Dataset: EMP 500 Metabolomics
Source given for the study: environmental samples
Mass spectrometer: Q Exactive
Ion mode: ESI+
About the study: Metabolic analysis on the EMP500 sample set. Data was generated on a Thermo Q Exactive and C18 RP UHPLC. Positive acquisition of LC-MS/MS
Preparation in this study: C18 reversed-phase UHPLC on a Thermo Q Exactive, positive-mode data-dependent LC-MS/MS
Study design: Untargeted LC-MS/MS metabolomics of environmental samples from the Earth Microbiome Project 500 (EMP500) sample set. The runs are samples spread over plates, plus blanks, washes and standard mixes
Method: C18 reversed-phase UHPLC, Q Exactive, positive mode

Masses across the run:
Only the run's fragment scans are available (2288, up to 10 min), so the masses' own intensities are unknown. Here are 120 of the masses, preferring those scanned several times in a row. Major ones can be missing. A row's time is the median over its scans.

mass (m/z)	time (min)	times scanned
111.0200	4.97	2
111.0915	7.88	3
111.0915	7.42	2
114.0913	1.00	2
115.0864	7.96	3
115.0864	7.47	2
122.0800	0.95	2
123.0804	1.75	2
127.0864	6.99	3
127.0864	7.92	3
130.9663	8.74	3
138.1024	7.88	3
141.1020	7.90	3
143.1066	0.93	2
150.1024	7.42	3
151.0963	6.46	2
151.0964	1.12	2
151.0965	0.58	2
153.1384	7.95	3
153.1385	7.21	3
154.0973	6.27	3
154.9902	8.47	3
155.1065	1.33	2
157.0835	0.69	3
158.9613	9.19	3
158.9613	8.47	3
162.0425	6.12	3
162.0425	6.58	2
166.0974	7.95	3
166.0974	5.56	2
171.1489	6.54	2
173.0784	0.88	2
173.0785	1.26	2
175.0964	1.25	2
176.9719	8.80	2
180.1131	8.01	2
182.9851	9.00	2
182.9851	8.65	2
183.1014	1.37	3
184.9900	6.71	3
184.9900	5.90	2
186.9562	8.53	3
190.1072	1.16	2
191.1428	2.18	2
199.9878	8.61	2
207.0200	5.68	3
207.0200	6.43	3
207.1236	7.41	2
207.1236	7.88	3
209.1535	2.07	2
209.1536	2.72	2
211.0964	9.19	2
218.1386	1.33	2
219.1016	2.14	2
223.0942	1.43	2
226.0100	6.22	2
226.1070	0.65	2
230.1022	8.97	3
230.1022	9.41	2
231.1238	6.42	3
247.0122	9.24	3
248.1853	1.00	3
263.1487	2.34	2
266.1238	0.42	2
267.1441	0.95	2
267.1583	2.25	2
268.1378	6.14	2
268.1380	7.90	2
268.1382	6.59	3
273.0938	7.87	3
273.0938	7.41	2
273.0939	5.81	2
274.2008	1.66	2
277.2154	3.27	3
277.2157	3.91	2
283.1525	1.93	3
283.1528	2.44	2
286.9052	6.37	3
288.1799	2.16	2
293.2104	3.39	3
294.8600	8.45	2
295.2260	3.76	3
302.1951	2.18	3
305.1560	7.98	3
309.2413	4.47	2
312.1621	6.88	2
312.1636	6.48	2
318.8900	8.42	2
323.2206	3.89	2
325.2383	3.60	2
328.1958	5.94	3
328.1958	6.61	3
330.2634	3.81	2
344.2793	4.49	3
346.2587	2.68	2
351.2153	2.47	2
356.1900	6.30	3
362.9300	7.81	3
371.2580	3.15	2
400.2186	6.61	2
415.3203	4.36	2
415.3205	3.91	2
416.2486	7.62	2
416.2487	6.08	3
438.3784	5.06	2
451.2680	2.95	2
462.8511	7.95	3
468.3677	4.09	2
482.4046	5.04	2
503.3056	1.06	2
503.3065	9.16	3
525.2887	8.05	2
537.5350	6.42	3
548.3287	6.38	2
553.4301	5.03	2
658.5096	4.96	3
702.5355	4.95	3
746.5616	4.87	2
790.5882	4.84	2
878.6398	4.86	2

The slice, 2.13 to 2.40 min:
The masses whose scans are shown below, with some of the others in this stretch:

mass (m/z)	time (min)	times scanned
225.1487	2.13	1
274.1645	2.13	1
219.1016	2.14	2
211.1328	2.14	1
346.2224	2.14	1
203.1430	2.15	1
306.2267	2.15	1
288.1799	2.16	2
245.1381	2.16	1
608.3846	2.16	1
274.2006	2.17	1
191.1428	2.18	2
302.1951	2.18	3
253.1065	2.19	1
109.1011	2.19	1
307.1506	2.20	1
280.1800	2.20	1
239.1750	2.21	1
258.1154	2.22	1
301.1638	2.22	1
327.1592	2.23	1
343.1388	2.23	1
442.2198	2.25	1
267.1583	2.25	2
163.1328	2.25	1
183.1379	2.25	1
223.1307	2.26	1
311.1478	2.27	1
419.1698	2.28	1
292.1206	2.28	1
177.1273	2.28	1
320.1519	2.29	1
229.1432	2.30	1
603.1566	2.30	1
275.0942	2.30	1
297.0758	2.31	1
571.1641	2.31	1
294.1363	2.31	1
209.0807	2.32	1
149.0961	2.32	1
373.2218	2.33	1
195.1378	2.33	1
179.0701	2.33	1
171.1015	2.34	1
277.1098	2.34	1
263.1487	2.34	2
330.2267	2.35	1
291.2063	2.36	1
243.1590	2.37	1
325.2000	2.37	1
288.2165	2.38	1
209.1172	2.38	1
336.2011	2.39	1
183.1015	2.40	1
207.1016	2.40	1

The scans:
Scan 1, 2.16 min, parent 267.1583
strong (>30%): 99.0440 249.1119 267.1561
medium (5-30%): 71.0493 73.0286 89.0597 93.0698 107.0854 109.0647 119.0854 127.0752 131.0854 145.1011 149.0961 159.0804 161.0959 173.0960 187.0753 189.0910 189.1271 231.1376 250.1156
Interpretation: Mass differences fit 2 H2O to 231.1376. Fragments with one fitting formula: 149.0961 C10H13O+, 145.1011 C11H13+, 131.0854 C10H11+, 119.0854 C9H11+, 109.0647 C7H9O+, 107.0854 C8H11+, 93.0698 C7H9+, 89.0597 C4H9O2+, 73.0286 C3H5O2+, 71.0493 C4H7O+. No confident formula. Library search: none.

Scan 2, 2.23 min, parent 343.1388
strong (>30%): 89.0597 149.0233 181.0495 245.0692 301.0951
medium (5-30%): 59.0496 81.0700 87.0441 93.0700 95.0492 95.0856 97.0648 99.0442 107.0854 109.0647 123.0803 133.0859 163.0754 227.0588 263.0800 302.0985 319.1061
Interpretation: Ion formula probably C16H23O8+.
Fragment ions: 59.0496 = C3H7O+ | 81.0700 = C6H9+ | 87.0441 = C4H7O2+ | 89.0597 = C4H9O2+ | 93.0700 = C7H9+ | 95.0492 = C6H7O+ | 95.0856 = C7H11+ | 97.0648 = C6H9O+ | 99.0442 = C5H7O2+ | 107.0854 = C8H11+ | 109.0647 = C7H9O+ | 123.0803 = C8H11O+ | 133.0859 = C6H13O3+ | 149.0233 = C8H5O3+ | 163.0754 = C10H11O2+ | 181.0495 = C9H9O4+

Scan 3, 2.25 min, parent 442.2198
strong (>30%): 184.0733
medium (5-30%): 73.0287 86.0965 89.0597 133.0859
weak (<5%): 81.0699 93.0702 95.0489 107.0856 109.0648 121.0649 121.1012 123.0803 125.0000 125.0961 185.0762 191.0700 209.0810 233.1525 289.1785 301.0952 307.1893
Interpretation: Ion C18H37NO9P+, likely [M+H]+ of C18H36NO9P; structure open. Class: Glycerophospholipids. This scan alone may not settle the call.
Fragment ions: 73.0287 = C3H5O2+ | 86.0965 = C5H12N+ | 89.0597 = C4H9O2+ | 125.0961 = C8H13O+ | 133.0859 = C6H13O3+ | 184.0733 = C5H15NO4P+

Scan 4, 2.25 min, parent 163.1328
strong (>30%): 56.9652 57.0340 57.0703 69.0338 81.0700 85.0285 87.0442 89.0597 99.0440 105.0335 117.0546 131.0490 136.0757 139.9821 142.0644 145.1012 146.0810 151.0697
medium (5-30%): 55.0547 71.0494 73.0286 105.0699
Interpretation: Fragments with one fitting formula: 89.0597 C4H9O2+, 57.0703 C4H9+. Often a marker: 89.0597 (polyethylene glycol unit); isomers are possible. No confident formula. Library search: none.

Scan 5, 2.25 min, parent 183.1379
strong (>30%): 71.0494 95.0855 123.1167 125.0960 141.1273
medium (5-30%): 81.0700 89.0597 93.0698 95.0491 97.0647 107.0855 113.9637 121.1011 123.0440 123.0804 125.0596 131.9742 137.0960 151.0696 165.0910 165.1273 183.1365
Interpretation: Ion C11H19O2+, likely [M+H]+ of C11H18O2; structure open.
Fragment ions: 71.0494 = C4H7O+ | 81.0700 = C6H9+ | 93.0698 = C7H9+ | 95.0491 = C6H7O+ | 95.0855 = C7H11+ | 97.0647 = C6H9O+ | 107.0855 = C8H11+ | 121.1011 = C9H13+ | 123.0804 = C8H11O+ | 123.1167 = C9H15+ | 125.0596 = C7H9O2+ | 125.0960 = C8H13O+ | 137.0960 = C9H13O+ | 141.1273 = C9H17O+ | 165.1273 = C11H17O+ | 183.1365 = precursor

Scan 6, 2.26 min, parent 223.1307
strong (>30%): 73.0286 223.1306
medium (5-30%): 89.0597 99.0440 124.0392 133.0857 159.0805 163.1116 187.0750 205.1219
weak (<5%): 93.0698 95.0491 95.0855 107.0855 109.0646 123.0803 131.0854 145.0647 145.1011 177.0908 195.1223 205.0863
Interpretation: Fragments with one fitting formula: 95.0855 C7H11+, 89.0597 C4H9O2+, 73.0286 C3H5O2+. Often a marker: 89.0597 (polyethylene glycol unit); isomers are possible. No confident formula. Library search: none.

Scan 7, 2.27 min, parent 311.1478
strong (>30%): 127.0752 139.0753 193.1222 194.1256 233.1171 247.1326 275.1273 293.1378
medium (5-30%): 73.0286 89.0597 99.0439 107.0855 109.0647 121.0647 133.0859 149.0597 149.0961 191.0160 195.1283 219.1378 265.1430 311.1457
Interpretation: Ion C16H23O6+, likely [M+H]+ of C16H22O6; structure open.
Fragment ions: 73.0286 = C3H5O2+ | 89.0597 = C4H9O2+ | 99.0439 = C5H7O2+ | 107.0855 = C8H11+ | 109.0647 = C7H9O+ | 121.0647 = C8H9O+ | 127.0752 = C7H11O2+ | 133.0859 = C6H13O3+ | 139.0753 = C8H11O2+ | 149.0597 = C9H9O2+ | 149.0961 = C10H13O+ | 193.1222 = C12H17O2+ | 219.1378 = C14H19O2+ | 233.1171 = C14H17O3+ | 247.1326 = C15H19O3+ | 265.1430 = C15H21O4+ | 275.1273 = C16H19O4+ | 293.1378 = C16H21O5+ | 311.1457 = precursor

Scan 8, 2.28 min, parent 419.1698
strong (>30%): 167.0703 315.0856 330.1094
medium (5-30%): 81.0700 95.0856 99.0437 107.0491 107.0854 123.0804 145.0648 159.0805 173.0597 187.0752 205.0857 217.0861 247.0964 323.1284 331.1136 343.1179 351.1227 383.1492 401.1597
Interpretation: [M+H]+ of C22H26O8; best candidate, uncertain: syringaresinol, COc1cc(C2OCC3C(c4cc(OC)c(O)c(OC)c4)OCC23)cc(OC)c1O.
Chance of each structure for C22H26O8 [M+H]+: syringaresinol, COc1cc(C2OCC3C(c4cc(OC)c(O)c(OC)c4)OCC23)cc(OC)c1O (0.65) | something else (0.35)
Fragment ions: 81.0700 = C6H9+ | 95.0856 = C7H11+ | 99.0437 = C5H7O2+ | 107.0491 = C7H7O+ | 107.0854 = C8H11+ | 123.0804 = C8H11O+ | 145.0648 = C10H9O+ | 159.0805 = C11H11O+ | 167.0703 = C9H11O3+ | 173.0597 = C11H9O2+ | 187.0752 = C12H11O2+ | 205.0857 = C12H13O3+ | 217.0861 = C13H13O3+ | 247.0964 = C14H15O4+ | 315.0856 = C17H15O6+ | 323.1284 = C20H19O4+ | 330.1094 = C18H18O6+• | 343.1179 = C19H19O6+ | 351.1227 = C21H19O5+ | 383.1492 = C22H23O6+ | 401.1597 = C22H25O7+

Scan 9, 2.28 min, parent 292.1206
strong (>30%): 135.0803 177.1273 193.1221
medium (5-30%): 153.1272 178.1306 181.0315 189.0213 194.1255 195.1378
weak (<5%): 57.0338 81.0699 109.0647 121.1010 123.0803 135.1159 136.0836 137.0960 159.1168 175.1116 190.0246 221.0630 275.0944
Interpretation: Tentative formulas, best first: C14H19N3O2P+ 0.54. If right, neutral C14H18N3O2P, [M+H]+. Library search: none.

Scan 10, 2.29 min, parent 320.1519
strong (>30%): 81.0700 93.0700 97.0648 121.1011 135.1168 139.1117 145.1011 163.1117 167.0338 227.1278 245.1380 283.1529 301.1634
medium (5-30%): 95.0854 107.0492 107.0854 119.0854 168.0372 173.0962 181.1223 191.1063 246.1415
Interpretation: Ion formula probably C14H26NO5S+. This scan alone may not settle the call.
Fragment ions: 81.0700 = C6H9+ | 93.0700 = C7H9+ | 95.0854 = C7H11+ | 97.0648 = C6H9O+ | 107.0492 = C7H7O+ | 107.0854 = C8H11+ | 119.0854 = C9H11+ | 121.1011 = C9H13+ | 135.1168 = C10H15+ | 139.1117 = C9H15O+ | 145.1011 = C11H13+ | 163.1117 = C11H15O+ | 167.0338 = C8H7O4+ | 173.0962 = C12H13O+ | 181.1223 = C11H17O2+ | 191.1063 = C12H15O2+ | 227.1278 = C12H19O4+ | 245.1380 = C12H21O5+

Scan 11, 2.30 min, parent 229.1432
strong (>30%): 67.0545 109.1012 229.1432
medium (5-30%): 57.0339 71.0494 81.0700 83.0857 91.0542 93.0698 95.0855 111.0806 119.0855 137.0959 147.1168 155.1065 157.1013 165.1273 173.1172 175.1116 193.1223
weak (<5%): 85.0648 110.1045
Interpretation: The ion is C12H21O4+. Possibly formed in the source.
Fragment ions: 57.0339 = C3H5O+ | 67.0545 = C5H7+ | 71.0494 = C4H7O+ | 81.0700 = C6H9+ | 83.0857 = C6H11+ | 85.0648 = C5H9O+ | 91.0542 = C7H7+ | 93.0698 = C7H9+ | 95.0855 = C7H11+ | 109.1012 = C8H13+ | 111.0806 = C7H11O+ | 119.0855 = C9H11+ | 137.0959 = C9H13O+ | 147.1168 = C11H15+ | 155.1065 = C9H15O2+ | 157.1013 = C12H13+ | 165.1273 = C11H17O+ | 173.1172 = C9H17O3+ | 175.1116 = C12H15O+ | 193.1223 = C12H17O2+ | 229.1432 = precursor

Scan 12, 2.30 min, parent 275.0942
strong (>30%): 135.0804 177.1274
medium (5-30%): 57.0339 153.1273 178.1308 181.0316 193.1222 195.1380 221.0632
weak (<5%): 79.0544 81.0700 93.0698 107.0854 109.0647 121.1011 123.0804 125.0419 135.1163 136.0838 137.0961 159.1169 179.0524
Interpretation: Ion formula probably C12H19O5S+.
Fragment ions: 57.0339 = C3H5O+ | 135.0804 = C9H11O+ | 153.1273 = C10H17O+ | 177.1274 = C12H17O+ | 181.0316 = C9H9O2S+ | 193.1222 = C12H17O2+ | 195.1380 = C12H19O2+ | 221.0632 = C12H13O2S+

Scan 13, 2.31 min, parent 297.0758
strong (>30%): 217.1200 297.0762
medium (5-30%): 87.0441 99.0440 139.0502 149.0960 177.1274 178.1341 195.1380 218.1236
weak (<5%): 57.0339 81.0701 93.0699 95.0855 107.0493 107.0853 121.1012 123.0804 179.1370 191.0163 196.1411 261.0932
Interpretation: Ion formula probably C12H18NaO5S+.
Fragment ions: 87.0441 = C4H7O2+ | 93.0699 = C7H9+ | 99.0440 = C5H7O2+ | 107.0493 = C7H7O+ | 121.1012 = C9H13+ | 123.0804 = C8H11O+ | 149.0960 = C10H13O+ | 191.0163 = C10H7O2S+ | 217.1200 = C12H18NaO2+ | 297.0762 = precursor

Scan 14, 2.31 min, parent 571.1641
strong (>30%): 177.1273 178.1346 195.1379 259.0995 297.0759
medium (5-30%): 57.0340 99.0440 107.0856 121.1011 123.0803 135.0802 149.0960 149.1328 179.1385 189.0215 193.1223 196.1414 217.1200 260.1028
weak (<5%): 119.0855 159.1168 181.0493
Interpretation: Fragments with one fitting formula: 149.1328 C11H17+, 121.1011 C9H13+, 107.0856 C8H11+, 99.0440 C5H7O2+, 57.0340 C3H5O+. No confident formula. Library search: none.

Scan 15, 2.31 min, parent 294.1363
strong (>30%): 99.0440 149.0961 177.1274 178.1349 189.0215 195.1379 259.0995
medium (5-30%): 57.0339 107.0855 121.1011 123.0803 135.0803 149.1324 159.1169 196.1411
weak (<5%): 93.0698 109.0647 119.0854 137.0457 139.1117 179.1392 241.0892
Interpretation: Mass differences fit H2O + NH3 to 259.0995. Fragments with one fitting formula: 159.1169 C12H15+, 149.1324 C11H17+, 149.0961 C10H13O+, 121.1011 C9H13+, 107.0855 C8H11+, 57.0339 C3H5O+. No confident formula. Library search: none.

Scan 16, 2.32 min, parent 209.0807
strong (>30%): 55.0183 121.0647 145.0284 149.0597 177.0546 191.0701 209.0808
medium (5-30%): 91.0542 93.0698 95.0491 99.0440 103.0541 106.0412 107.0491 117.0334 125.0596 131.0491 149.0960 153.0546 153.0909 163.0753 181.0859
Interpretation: Tentative: Sinapaldehyde (C11H12O4, [M+H]+), COc1cc(C=CC=O)cc(OC)c1O, or a close isomer.
Fragment ions: 55.0183 = C3H3O+ | 91.0542 = C7H7+ | 93.0698 = C7H9+ | 103.0541 = C8H7+ | 107.0491 = C7H7O+ | 117.0334 = C8H5O+ | 121.0647 = C8H9O+ | 131.0491 = C9H7O+ | 145.0284 = C9H5O2+ | 149.0597 = C9H9O2+ | 153.0546 = C8H9O3+ | 177.0546 = C10H9O3+ | 191.0701 = C11H11O3+ | 209.0808 = precursor

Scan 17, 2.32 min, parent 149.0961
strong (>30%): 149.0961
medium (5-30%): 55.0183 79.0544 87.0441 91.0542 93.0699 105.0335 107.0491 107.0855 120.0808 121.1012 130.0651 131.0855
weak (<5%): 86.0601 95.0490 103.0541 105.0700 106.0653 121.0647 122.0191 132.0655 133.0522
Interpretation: Mass differences fit H2O to 131.0855, CO to 121.1012, C2H2O to 107.0855, C3H6 to 107.0491. Fragments with one fitting formula: 131.0855 C10H11+, 121.1012 C9H13+, 120.0808 C8H10N+, 107.0855 C8H11+, 106.0653 C7H8N+, 105.0700 C8H9+, 103.0541 C8H7+, 93.0699 C7H9+, 91.0542 C7H7+, 79.0544 C6H7+, 55.0183 C3H3O+. Often a marker: 120.0808 (phenylalanine immonium), 91.0542 (benzyl or tropylium); isomers are possible. No confident formula. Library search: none.

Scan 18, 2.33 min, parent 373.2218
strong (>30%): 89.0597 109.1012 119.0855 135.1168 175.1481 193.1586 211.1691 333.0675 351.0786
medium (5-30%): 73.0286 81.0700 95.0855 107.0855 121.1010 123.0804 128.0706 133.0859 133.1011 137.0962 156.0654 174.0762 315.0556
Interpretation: Ion C19H33O7+, likely [M+H]+ of C19H32O7; structure open.
Fragment ions: 73.0286 = C3H5O2+ | 81.0700 = C6H9+ | 89.0597 = C4H9O2+ | 95.0855 = C7H11+ | 107.0855 = C8H11+ | 109.1012 = C8H13+ | 119.0855 = C9H11+ | 121.1010 = C9H13+ | 123.0804 = C8H11O+ | 133.0859 = C6H13O3+ | 133.1011 = C10H13+ | 135.1168 = C10H15+ | 137.0962 = C9H13O+ | 175.1481 = C13H19+ | 193.1586 = C13H21O+ | 211.1691 = C13H23O2+

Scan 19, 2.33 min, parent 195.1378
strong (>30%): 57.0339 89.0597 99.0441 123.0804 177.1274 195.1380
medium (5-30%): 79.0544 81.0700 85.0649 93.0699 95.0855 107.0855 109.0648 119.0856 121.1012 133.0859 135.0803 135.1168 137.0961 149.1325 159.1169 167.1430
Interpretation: The ion is C12H19O2+.
Fragment ions: 57.0339 = C3H5O+ | 79.0544 = C6H7+ | 81.0700 = C6H9+ | 85.0649 = C5H9O+ | 93.0699 = C7H9+ | 95.0855 = C7H11+ | 99.0441 = C5H7O2+ | 107.0855 = C8H11+ | 109.0648 = C7H9O+ | 119.0856 = C9H11+ | 121.1012 = C9H13+ | 123.0804 = C8H11O+ | 135.0803 = C9H11O+ | 135.1168 = C10H15+ | 137.0961 = C9H13O+ | 149.1325 = C11H17+ | 159.1169 = C12H15+ | 167.1430 = C11H19O+ | 177.1274 = C12H17O+ | 195.1380 = precursor

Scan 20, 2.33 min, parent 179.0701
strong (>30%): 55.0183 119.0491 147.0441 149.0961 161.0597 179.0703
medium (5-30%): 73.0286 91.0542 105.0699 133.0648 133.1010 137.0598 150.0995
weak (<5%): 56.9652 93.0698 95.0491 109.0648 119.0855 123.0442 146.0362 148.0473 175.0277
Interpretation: [M+H]+ of C10H10O3; probably Coniferyl aldehyde, COc1cc(C=CC=O)ccc1O or a near isomer. Class: Phenols.
Chance of each structure for C10H10O3 [M+H]+: Coniferyl aldehyde, COc1cc(C=CC=O)ccc1O (0.48) | 3-(3-hydroxy-4-methoxyphenyl)prop-2-enal, COc1ccc(C=CC=O)cc1O (0.07) | 3-(2-hydroxy-3-methoxyphenyl)prop-2-enal, COc1cccc(C=CC=O)c1O (0.04) | something else (0.41)
Fragment ions: 55.0183 = C3H3O+ | 73.0286 = C3H5O2+ | 91.0542 = C7H7+ | 105.0699 = C8H9+ | 119.0491 = C8H7O+ | 133.0648 = C9H9O+ | 137.0598 = C8H9O2+ | 147.0441 = C9H7O2+ | 161.0597 = C10H9O2+ | 179.0703 = precursor

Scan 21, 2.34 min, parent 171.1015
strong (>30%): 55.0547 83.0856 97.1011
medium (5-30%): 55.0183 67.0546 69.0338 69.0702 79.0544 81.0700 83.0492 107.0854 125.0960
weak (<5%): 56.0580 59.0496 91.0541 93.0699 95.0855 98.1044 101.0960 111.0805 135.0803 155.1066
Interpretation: The ion is C9H15O3+. Class: Lactones.
Fragment ions: 55.0183 = C3H3O+ | 55.0547 = C4H7+ | 67.0546 = C5H7+ | 69.0338 = C4H5O+ | 69.0702 = C5H9+ | 79.0544 = C6H7+ | 81.0700 = C6H9+ | 83.0492 = C5H7O+ | 83.0856 = C6H11+ | 93.0699 = C7H9+ | 97.1011 = C7H13+ | 107.0854 = C8H11+ | 125.0960 = C8H13O+

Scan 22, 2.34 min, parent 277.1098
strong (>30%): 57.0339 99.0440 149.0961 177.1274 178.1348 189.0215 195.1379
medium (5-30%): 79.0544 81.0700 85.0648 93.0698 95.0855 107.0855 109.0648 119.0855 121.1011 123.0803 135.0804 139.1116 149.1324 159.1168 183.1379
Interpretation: Ion formula probably C12H21O5S+. Another ion of the same compound would help confirm this.
Fragment ions: 57.0339 = C3H5O+ | 79.0544 = C6H7+ | 81.0700 = C6H9+ | 85.0648 = C5H9O+ | 93.0698 = C7H9+ | 95.0855 = C7H11+ | 99.0440 = C5H7O2+ | 107.0855 = C8H11+ | 109.0648 = C7H9O+ | 119.0855 = C9H11+ | 121.1011 = C9H13+ | 123.0803 = C8H11O+ | 135.0804 = C9H11O+ | 139.1116 = C9H15O+ | 149.0961 = C10H13O+ | 149.1324 = C11H17+ | 177.1274 = C12H17O+ | 178.1348 = C12H18O+• | 183.1379 = C11H19O2+ | 189.0215 = C7H9O4S+ | 195.1379 = C12H19O2+

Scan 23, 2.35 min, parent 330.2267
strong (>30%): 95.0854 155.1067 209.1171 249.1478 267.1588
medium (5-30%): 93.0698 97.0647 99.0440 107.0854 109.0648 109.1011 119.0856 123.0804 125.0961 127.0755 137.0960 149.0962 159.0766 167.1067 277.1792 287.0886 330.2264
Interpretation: Ion C17H32NO5+, likely [M+NH4]+ of C17H28O5; structure open.
Chance of each structure for C17H28O5 [M+NH4]+: Arteether, CCOC1OC2OC3(C)CCC4C(C)CCC(C1C)C24OO3 (0.14) | something else (0.86)
Fragment ions: 93.0698 = C7H9+ | 95.0854 = C7H11+ | 97.0647 = C6H9O+ | 99.0440 = C5H7O2+ | 107.0854 = C8H11+ | 109.0648 = C7H9O+ | 109.1011 = C8H13+ | 119.0856 = C9H11+ | 123.0804 = C8H11O+ | 125.0961 = C8H13O+ | 127.0755 = C7H11O2+ | 137.0960 = C9H13O+ | 149.0962 = C10H13O+ | 155.1067 = C9H15O2+ | 167.1067 = C10H15O2+ | 249.1478 = C15H21O3+ | 267.1588 = C15H23O4+ | 277.1792 = C17H25O3+ | 330.2264 = precursor

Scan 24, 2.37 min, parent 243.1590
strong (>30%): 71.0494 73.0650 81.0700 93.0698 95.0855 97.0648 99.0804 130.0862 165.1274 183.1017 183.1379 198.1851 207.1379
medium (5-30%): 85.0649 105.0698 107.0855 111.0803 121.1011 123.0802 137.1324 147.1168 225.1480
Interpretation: Ion C13H23O4+, likely [M+H]+ of C13H22O4; structure open.
Fragment ions: 71.0494 = C4H7O+ | 73.0650 = C4H9O+ | 81.0700 = C6H9+ | 85.0649 = C5H9O+ | 93.0698 = C7H9+ | 95.0855 = C7H11+ | 97.0648 = C6H9O+ | 99.0804 = C6H11O+ | 105.0698 = C8H9+ | 107.0855 = C8H11+ | 111.0803 = C7H11O+ | 121.1011 = C9H13+ | 123.0802 = C8H11O+ | 137.1324 = C10H17+ | 147.1168 = C11H15+ | 165.1274 = C11H17O+ | 183.1017 = C10H15O3+ | 183.1379 = C11H19O2+ | 207.1379 = C13H19O2+ | 225.1480 = C13H21O3+

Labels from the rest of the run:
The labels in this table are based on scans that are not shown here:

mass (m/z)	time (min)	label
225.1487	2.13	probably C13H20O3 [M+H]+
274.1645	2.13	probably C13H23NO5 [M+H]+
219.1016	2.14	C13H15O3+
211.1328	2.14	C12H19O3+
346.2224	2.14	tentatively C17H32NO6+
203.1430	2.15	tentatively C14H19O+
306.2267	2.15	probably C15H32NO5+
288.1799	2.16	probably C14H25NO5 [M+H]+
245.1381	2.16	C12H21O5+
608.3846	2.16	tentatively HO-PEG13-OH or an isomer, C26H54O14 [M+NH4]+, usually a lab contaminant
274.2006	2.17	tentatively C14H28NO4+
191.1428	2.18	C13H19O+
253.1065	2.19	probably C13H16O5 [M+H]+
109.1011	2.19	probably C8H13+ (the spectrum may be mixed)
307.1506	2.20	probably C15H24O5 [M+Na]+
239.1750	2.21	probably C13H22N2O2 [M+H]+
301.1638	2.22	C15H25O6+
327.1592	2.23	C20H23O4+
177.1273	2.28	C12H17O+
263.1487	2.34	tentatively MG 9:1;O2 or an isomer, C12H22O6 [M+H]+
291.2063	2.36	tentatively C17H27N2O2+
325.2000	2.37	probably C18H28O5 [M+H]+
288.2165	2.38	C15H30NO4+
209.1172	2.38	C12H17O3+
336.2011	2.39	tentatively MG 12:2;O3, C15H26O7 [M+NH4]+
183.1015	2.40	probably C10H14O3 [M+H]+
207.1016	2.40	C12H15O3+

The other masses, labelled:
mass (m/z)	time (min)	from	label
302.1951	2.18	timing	probably [M+NH4]+ of the molecule that gives 307.1506 (C15H24O5)
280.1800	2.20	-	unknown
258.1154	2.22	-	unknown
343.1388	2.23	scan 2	tentatively C16H23O8+
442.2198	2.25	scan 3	probably C18H36NO9P [M+H]+
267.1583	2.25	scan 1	unknown
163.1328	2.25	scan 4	unknown
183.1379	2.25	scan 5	probably C11H18O2 [M+H]+
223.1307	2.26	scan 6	unknown
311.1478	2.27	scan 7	probably C16H22O6 [M+H]+
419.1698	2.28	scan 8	tentatively syringaresinol, C22H26O8 [M+H]+
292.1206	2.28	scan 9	unknown
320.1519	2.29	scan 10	tentatively C14H26NO5S+
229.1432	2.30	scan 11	C12H21O4+
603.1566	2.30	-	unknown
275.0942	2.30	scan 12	tentatively C12H19O5S+
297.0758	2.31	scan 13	tentatively C12H18NaO5S+
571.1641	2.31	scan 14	unknown
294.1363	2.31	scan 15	unknown
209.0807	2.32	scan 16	tentatively Sinapaldehyde or an isomer, C11H12O4 [M+H]+
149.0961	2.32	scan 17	unknown
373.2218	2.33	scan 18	probably C19H32O7 [M+H]+
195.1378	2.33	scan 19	C12H19O2+
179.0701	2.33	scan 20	likely Coniferyl aldehyde or an isomer, C10H10O3 [M+H]+
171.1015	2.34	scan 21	C9H15O3+
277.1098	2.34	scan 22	tentatively C12H21O5S+
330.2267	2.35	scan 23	probably C17H28O5 [M+NH4]+
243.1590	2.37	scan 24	probably C13H22O4 [M+H]+

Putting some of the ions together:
- At 2.20 min, 2 masses probably come from one molecule, C15H24O5: 307.1506 [M+Na]+ and 302.1951 [M+NH4]+.